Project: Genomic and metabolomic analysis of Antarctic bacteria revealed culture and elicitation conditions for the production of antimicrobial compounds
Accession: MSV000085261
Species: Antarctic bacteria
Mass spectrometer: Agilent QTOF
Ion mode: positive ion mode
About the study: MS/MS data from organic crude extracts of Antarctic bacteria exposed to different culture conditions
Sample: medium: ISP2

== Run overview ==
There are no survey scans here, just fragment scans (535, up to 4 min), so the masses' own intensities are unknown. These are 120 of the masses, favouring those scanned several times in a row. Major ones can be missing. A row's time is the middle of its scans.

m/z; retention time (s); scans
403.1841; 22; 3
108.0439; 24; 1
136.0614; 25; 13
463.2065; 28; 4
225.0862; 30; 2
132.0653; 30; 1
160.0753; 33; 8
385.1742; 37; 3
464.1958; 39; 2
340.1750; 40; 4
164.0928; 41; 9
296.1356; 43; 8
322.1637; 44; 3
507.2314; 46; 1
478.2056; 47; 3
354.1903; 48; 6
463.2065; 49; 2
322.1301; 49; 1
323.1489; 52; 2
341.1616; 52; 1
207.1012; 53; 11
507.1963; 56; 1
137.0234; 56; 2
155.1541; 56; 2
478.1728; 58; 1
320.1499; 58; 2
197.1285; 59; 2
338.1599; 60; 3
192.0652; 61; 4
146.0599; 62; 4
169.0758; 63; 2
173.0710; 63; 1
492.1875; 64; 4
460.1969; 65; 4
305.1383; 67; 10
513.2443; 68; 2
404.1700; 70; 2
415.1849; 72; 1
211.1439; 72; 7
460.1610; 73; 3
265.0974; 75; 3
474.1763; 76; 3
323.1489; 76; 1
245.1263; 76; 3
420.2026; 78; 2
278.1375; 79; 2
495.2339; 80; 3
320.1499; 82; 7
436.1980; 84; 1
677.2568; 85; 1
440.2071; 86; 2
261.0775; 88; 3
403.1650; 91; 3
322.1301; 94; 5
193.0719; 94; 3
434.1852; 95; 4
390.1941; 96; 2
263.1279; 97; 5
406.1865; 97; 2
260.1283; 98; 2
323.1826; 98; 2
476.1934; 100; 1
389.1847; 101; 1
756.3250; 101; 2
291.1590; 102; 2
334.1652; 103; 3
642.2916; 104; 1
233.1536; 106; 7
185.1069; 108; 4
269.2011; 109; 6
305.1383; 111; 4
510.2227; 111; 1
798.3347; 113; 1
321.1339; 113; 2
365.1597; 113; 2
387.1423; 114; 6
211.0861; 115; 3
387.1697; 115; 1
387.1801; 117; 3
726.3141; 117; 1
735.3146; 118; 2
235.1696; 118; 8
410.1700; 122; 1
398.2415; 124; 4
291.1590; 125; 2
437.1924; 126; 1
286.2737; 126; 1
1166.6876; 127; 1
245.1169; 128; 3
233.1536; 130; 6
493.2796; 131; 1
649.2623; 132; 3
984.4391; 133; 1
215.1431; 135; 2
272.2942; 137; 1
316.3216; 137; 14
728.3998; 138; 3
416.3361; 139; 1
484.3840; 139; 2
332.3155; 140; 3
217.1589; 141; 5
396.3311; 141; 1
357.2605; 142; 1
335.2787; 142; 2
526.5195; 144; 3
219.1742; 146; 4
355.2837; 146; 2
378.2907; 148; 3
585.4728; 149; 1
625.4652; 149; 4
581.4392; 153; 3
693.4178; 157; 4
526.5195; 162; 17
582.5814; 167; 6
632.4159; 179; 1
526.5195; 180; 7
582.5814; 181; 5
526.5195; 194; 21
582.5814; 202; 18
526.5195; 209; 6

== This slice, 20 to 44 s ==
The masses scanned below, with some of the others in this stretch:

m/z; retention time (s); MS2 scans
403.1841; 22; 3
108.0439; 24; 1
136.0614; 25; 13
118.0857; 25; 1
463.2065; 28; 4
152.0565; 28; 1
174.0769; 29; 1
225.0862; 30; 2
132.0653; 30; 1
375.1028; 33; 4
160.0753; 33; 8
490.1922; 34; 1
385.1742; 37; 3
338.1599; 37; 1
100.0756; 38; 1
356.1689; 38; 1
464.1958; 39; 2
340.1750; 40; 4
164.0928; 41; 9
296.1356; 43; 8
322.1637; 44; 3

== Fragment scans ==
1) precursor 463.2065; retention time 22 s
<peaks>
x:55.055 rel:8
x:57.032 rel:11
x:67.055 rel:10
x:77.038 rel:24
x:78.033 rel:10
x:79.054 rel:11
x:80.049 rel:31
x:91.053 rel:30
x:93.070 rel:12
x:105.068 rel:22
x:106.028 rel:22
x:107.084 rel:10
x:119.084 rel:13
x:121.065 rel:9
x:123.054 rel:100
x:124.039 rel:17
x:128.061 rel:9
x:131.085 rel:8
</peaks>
Low-mass fragments fit 93.070 C7H9+, 67.055 C5H7+, 57.032 C3H5O+, 55.055 C4H7+. Candidate ion formulas, none certain: C23H31N2O8+, score 0.09.

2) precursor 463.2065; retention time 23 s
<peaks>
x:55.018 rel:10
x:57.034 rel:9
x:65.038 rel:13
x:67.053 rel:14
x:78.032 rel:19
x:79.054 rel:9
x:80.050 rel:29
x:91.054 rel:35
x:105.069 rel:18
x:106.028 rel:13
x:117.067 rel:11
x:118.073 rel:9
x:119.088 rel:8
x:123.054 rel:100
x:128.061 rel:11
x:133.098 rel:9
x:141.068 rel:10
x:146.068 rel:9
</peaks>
Low-mass fragments fit 80.050 C5H6N+, 57.034 C3H5O+, 55.018 C3H3O+. Candidate ion formulas, none certain: C23H31N2O8+, score 0.11.

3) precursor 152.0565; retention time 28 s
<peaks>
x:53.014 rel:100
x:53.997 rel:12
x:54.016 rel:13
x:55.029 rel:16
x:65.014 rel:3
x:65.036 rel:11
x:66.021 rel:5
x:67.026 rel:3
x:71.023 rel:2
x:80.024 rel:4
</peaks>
Composition C5H6N5O+; not identified further. (p = 1.00). Likely class: Imidazopyrimidines.
Peak formulas, by exact mass: 55.029: C2H3N2+ (loss of C3H3N3O); 53.997: C2NO+ (loss of C3H6N4); 53.014: C2HN2+ (loss of C3H5N3O)

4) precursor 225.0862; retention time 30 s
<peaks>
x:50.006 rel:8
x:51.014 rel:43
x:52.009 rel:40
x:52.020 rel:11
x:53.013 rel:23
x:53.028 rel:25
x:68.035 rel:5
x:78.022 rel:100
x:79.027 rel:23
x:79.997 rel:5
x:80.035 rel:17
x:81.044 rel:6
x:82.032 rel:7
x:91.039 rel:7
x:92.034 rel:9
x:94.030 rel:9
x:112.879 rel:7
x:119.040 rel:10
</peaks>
Best ion formula, uncertain: C10H13N2O4+.

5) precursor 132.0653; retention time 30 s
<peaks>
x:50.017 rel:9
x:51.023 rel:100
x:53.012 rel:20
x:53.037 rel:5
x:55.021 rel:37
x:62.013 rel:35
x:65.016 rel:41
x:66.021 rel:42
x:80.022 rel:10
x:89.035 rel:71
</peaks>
Best ion formula, uncertain: C5H10NO3+. Some main peaks are unassigned, so the spectrum may be mixed.

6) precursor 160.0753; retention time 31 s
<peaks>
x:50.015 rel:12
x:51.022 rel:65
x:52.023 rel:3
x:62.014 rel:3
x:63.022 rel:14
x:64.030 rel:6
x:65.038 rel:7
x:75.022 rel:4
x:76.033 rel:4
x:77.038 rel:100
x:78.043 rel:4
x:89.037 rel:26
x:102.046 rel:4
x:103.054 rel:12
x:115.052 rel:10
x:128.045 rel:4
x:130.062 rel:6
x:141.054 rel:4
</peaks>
Composition C10H10NO+; not identified further. (p = 1.00).
Peak formulas, by exact mass: 115.052: C9H7+ (loss of CH3NO); 103.054: C8H7+ (loss of C2H3NO); 89.037: C7H5+ (loss of C3H5NO); 77.038: C6H5+ (loss of C4H5NO); 65.038: C5H5+ (loss of C5H5NO); 63.022: C5H3+ (loss of C5H7NO); 51.022: C4H3+

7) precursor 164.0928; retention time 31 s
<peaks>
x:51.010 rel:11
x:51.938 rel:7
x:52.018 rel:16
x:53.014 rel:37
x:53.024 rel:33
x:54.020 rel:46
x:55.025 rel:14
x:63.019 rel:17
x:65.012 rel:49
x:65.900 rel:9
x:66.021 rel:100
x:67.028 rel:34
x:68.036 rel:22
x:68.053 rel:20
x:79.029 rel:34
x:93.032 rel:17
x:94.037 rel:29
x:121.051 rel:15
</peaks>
Likely 6-dimethylaminopurine, CN(C)c1ncnc2nc[nH]c12 (C7H9N5, [M+H]+). (p = 0.86).
Candidates for C7H9N5 [M+H]+, with the chance of each: 6-dimethylaminopurine, CN(C)c1ncnc2nc[nH]c12, p=0.86; none of these, p=0.14
Peak formulas, by exact mass: 121.051: C5H5N4+ (loss of C2H5N); 79.029: C4H3N2+ (loss of C3H7N3); 67.028: C3H3N2+ (loss of C4H7N3); 65.012: C3HN2+ (loss of C4H9N3); 53.014: C2HN2+; 52.018: C3H2N+

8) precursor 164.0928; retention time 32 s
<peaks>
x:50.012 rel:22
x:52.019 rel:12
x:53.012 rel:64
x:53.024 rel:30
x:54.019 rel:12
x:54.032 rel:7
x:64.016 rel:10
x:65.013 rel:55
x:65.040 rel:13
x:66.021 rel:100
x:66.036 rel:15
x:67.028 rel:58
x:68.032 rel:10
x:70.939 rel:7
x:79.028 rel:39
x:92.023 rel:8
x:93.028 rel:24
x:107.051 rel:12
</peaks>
Likely 6-dimethylaminopurine, CN(C)c1ncnc2nc[nH]c12 (C7H9N5, [M+H]+). (p = 0.85).
Candidates for C7H9N5 [M+H]+, with the chance of each: 6-dimethylaminopurine, CN(C)c1ncnc2nc[nH]c12, p=0.85; none of these, p=0.15
Peak formulas, by exact mass: 92.023: C4H2N3+ (loss of C3H8N2); 79.028: C4H3N2+ (loss of C3H7N3); 67.028: C3H3N2+ (loss of C4H7N3); 65.013: C3HN2+ (loss of C4H9N3); 54.032: C3H4N+; 53.012: C2HN2+; 52.019: C3H2N+

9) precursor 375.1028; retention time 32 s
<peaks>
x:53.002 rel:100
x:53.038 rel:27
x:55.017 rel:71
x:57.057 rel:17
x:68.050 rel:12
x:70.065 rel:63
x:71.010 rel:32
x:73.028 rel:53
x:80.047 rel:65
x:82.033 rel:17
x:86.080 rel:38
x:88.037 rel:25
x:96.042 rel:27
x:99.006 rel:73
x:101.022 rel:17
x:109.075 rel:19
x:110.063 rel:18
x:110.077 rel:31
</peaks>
Low-mass fragments fit 73.028 C3H5O2+, 70.065 C4H8N+, 68.050 C4H6N+, 55.017 C3H3O+.

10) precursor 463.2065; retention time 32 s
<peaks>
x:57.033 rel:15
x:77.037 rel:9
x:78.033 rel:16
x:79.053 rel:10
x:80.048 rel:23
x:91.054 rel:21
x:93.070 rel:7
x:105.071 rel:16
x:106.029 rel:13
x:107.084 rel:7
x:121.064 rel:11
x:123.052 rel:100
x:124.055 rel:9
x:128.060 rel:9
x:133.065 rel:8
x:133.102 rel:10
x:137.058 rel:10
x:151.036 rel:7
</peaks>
Low-mass fragments fit 133.102 C10H13+, 93.070 C7H9+, 57.033 C3H5O+. Candidate ion formulas, none certain: C23H31N2O8+, score 0.08.

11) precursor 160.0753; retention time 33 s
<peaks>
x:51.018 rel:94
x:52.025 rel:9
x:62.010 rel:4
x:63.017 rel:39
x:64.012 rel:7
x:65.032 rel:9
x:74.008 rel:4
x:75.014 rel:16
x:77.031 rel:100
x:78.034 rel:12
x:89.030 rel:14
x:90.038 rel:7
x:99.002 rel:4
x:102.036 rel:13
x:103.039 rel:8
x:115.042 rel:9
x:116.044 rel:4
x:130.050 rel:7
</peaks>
Best ion formula, uncertain: C10H10NO+. Some main peaks are unassigned, so the spectrum may be mixed.

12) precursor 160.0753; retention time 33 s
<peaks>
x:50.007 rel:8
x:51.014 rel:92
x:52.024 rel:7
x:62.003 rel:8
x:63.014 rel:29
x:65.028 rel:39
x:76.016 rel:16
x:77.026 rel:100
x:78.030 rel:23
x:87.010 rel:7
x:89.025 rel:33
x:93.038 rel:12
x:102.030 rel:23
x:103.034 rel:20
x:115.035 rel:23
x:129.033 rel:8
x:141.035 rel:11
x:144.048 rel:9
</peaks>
Composition C10H10NO+; not identified further. This scan alone may not settle the call. Some main peaks are unassigned, so the spectrum may be mixed.

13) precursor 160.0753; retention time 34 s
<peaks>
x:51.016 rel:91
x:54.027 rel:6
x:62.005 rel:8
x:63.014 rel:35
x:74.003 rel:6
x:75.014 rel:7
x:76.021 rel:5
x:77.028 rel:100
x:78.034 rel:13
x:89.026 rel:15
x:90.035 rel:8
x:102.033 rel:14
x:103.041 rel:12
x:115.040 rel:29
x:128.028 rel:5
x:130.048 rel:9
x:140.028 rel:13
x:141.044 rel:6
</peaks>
Best ion formula, uncertain: C10H10NO+. Some main peaks are unassigned, so the spectrum may be mixed.

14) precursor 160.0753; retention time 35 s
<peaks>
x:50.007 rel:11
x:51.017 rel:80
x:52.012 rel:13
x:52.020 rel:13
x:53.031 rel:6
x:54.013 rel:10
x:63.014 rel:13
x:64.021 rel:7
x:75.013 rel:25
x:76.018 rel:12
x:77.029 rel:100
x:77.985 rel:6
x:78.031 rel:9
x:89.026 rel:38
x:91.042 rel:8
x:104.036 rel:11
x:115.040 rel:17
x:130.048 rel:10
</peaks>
Best ion formula, uncertain: C10H10NO+. Some main peaks are unassigned, so the spectrum may be mixed.

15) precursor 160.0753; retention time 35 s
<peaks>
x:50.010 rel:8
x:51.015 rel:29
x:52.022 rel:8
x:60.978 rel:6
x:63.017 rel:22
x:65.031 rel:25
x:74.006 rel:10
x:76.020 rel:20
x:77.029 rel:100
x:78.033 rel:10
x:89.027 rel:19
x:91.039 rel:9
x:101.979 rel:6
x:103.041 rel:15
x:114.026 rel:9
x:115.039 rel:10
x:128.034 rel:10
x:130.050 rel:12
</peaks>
Best ion formula, uncertain: C10H10NO+. Some main peaks are unassigned, so the spectrum may be mixed.

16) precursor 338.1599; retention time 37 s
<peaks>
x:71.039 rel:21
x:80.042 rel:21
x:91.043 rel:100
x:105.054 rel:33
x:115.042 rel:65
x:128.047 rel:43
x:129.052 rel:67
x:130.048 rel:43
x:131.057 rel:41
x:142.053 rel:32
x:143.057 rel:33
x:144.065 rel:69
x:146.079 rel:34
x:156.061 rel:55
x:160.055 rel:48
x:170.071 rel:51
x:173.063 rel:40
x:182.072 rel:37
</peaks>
Low-mass fragments fit 105.054 C4H9O3+.

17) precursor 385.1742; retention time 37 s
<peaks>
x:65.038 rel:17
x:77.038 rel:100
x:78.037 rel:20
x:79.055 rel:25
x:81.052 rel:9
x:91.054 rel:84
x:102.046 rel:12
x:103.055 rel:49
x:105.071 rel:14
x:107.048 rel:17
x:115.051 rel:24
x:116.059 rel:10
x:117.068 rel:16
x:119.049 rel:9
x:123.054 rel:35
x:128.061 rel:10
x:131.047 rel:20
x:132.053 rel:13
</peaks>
Candidate ion formulas, none certain: C21H25N2O5+, score 0.60. The first would be C21H24N2O5 as [M+H]+. If C21H25N2O5+: fragments: 131.047 C9H7O+, 123.054 C6H7N2O+, 119.049 C8H7O+, 117.068 C9H9+, 107.048 C7H7O+, 105.071 C8H9+, 103.055 C8H7+, 91.054 C7H7+, 79.055 C6H7+, 77.038 C6H5+, 65.038 C5H5+.

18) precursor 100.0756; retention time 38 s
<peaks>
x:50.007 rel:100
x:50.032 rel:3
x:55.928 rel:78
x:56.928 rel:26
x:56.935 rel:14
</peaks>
Best ion formula, uncertain: C5H10NO+. Some main peaks are unassigned, so the spectrum may be mixed.

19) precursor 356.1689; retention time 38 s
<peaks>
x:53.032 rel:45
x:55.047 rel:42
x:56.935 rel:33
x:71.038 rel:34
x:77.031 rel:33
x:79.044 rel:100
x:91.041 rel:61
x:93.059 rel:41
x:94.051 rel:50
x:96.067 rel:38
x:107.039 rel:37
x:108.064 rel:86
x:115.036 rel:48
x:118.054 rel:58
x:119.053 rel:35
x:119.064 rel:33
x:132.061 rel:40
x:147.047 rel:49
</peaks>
Low-mass fragments fit 108.064 C3H10NO3+.

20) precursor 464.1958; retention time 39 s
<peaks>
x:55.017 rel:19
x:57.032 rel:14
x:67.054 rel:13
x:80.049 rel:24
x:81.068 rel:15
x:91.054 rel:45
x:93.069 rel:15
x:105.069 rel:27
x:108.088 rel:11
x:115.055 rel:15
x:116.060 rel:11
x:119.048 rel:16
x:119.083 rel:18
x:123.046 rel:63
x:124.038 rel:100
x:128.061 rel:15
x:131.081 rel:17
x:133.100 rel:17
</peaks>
Low-mass fragments fit 115.055 C9H7+, 80.049 C5H6N+, 57.032 C3H5O+, 55.017 C3H3O+.

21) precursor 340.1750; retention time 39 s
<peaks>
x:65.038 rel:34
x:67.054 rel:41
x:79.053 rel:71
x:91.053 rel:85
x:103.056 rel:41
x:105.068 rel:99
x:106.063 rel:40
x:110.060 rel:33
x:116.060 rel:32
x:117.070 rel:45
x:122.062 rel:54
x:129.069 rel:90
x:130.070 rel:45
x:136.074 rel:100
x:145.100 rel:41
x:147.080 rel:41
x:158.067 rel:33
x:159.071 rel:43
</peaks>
Best ion formula, uncertain: C17H26NO6+. Another ion of the same compound would help confirm this. (p = 0.76).
Peak formulas, by exact mass: 147.080: C10H11O+; 145.100: C11H13+; 136.074: C8H10NO+; 129.069: C10H9+; 117.070: C9H9+; 110.060: C6H8NO+; 105.068: C8H9+; 91.053: C7H7+; 79.053: C6H7+; 67.054: C5H7+; 65.038: C5H5+

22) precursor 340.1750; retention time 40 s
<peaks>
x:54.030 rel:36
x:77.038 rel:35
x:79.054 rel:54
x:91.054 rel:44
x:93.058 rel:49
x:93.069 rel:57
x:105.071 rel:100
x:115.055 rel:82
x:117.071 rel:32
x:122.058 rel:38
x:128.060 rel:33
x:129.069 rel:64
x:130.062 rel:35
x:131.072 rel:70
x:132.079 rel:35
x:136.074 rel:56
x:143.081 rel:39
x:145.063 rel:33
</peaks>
Best ion formula, uncertain: C17H26NO6+. Another ion of the same compound would help confirm this. (p = 0.77).
Peak formulas, by exact mass: 145.063: C10H9O+; 136.074: C8H10NO+; 132.079: C9H10N+; 129.069: C10H9+; 122.058: C7H8NO+; 117.071: C9H9+; 115.055: C9H7+; 105.071: C8H9+; 93.069: C7H9+; 91.054: C7H7+; 79.054: C6H7+; 77.038: C6H5+

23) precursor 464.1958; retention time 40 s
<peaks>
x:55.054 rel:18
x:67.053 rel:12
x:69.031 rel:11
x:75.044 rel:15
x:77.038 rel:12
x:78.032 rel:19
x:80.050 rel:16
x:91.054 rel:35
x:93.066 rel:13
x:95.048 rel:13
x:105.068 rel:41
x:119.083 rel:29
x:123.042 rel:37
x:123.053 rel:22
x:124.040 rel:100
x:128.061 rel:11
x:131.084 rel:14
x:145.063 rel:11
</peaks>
Low-mass fragments fit 91.054 C7H7+, 80.050 C5H6N+, 75.044 C3H7O2+, 55.054 C4H7+.

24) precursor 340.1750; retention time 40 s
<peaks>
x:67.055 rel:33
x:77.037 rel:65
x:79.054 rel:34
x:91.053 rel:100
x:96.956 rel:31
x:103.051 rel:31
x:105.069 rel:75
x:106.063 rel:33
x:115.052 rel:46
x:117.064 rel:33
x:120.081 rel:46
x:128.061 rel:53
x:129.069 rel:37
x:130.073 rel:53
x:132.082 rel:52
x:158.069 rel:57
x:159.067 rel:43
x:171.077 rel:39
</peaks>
Best ion formula, uncertain: C17H26NO6+. Another ion of the same compound would help confirm this. (p = 0.77).
Peak formulas, by exact mass: 132.082: C9H10N+; 129.069: C10H9+; 120.081: C8H10N+; 106.063: C7H8N+; 105.069: C8H9+; 91.053: C7H7+; 79.054: C6H7+; 77.037: C6H5+; 67.055: C5H7+

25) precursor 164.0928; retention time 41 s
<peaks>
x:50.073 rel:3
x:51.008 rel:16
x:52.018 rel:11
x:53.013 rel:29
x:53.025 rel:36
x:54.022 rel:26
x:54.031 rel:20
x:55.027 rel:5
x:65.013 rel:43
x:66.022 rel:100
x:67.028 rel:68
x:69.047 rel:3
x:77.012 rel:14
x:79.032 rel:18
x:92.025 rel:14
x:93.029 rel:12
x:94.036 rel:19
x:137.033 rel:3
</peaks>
Likely 6-dimethylaminopurine, CN(C)c1ncnc2nc[nH]c12 (C7H9N5, [M+H]+). (p = 0.87).
Candidates for C7H9N5 [M+H]+, with the chance of each: 6-dimethylaminopurine, CN(C)c1ncnc2nc[nH]c12, p=0.87; none of these, p=0.13
Peak formulas, by exact mass: 92.025: C4H2N3+ (loss of C3H8N2); 77.012: C4HN2+ (loss of C3H9N3); 67.028: C3H3N2+ (loss of C4H7N3); 65.013: C3HN2+ (loss of C4H9N3); 53.013: C2HN2+; 52.018: C3H2N+

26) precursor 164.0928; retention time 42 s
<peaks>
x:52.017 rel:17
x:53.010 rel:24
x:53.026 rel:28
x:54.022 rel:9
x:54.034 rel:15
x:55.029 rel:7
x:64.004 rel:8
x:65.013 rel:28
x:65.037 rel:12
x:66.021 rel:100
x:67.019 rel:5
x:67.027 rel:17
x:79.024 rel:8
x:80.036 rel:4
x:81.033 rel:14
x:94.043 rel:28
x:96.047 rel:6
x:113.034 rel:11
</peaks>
Likely 6-dimethylaminopurine, CN(C)c1ncnc2nc[nH]c12 (C7H9N5, [M+H]+). (p = 0.85).
Candidates for C7H9N5 [M+H]+, with the chance of each: 6-dimethylaminopurine, CN(C)c1ncnc2nc[nH]c12, p=0.85; none of these, p=0.15
Peak formulas, by exact mass: 67.027: C3H3N2+ (loss of C4H7N3); 65.013: C3HN2+ (loss of C4H9N3); 54.034: C3H4N+; 52.017: C3H2N+

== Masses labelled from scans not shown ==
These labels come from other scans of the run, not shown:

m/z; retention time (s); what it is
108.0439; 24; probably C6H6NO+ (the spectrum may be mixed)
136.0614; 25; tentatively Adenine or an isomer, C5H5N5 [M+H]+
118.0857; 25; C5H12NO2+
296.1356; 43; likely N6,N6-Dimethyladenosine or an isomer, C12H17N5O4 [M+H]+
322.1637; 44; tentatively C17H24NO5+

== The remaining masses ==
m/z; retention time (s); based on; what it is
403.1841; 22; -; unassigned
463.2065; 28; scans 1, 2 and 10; unassigned
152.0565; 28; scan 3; C5H6N5O+
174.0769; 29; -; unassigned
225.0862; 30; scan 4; tentatively C10H13N2O4+
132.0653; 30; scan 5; tentatively C5H10NO3+ (the spectrum may be mixed)
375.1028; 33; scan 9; unassigned
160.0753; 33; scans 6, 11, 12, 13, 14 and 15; C10H10NO+
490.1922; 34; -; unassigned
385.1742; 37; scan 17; unassigned
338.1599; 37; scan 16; unassigned
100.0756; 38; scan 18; tentatively C5H10NO+ (the spectrum may be mixed)
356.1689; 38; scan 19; unassigned
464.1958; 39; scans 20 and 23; unassigned
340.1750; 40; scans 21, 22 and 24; tentatively C17H26NO6+
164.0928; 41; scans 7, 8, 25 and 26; likely 6-dimethylaminopurine, C7H9N5 [M+H]+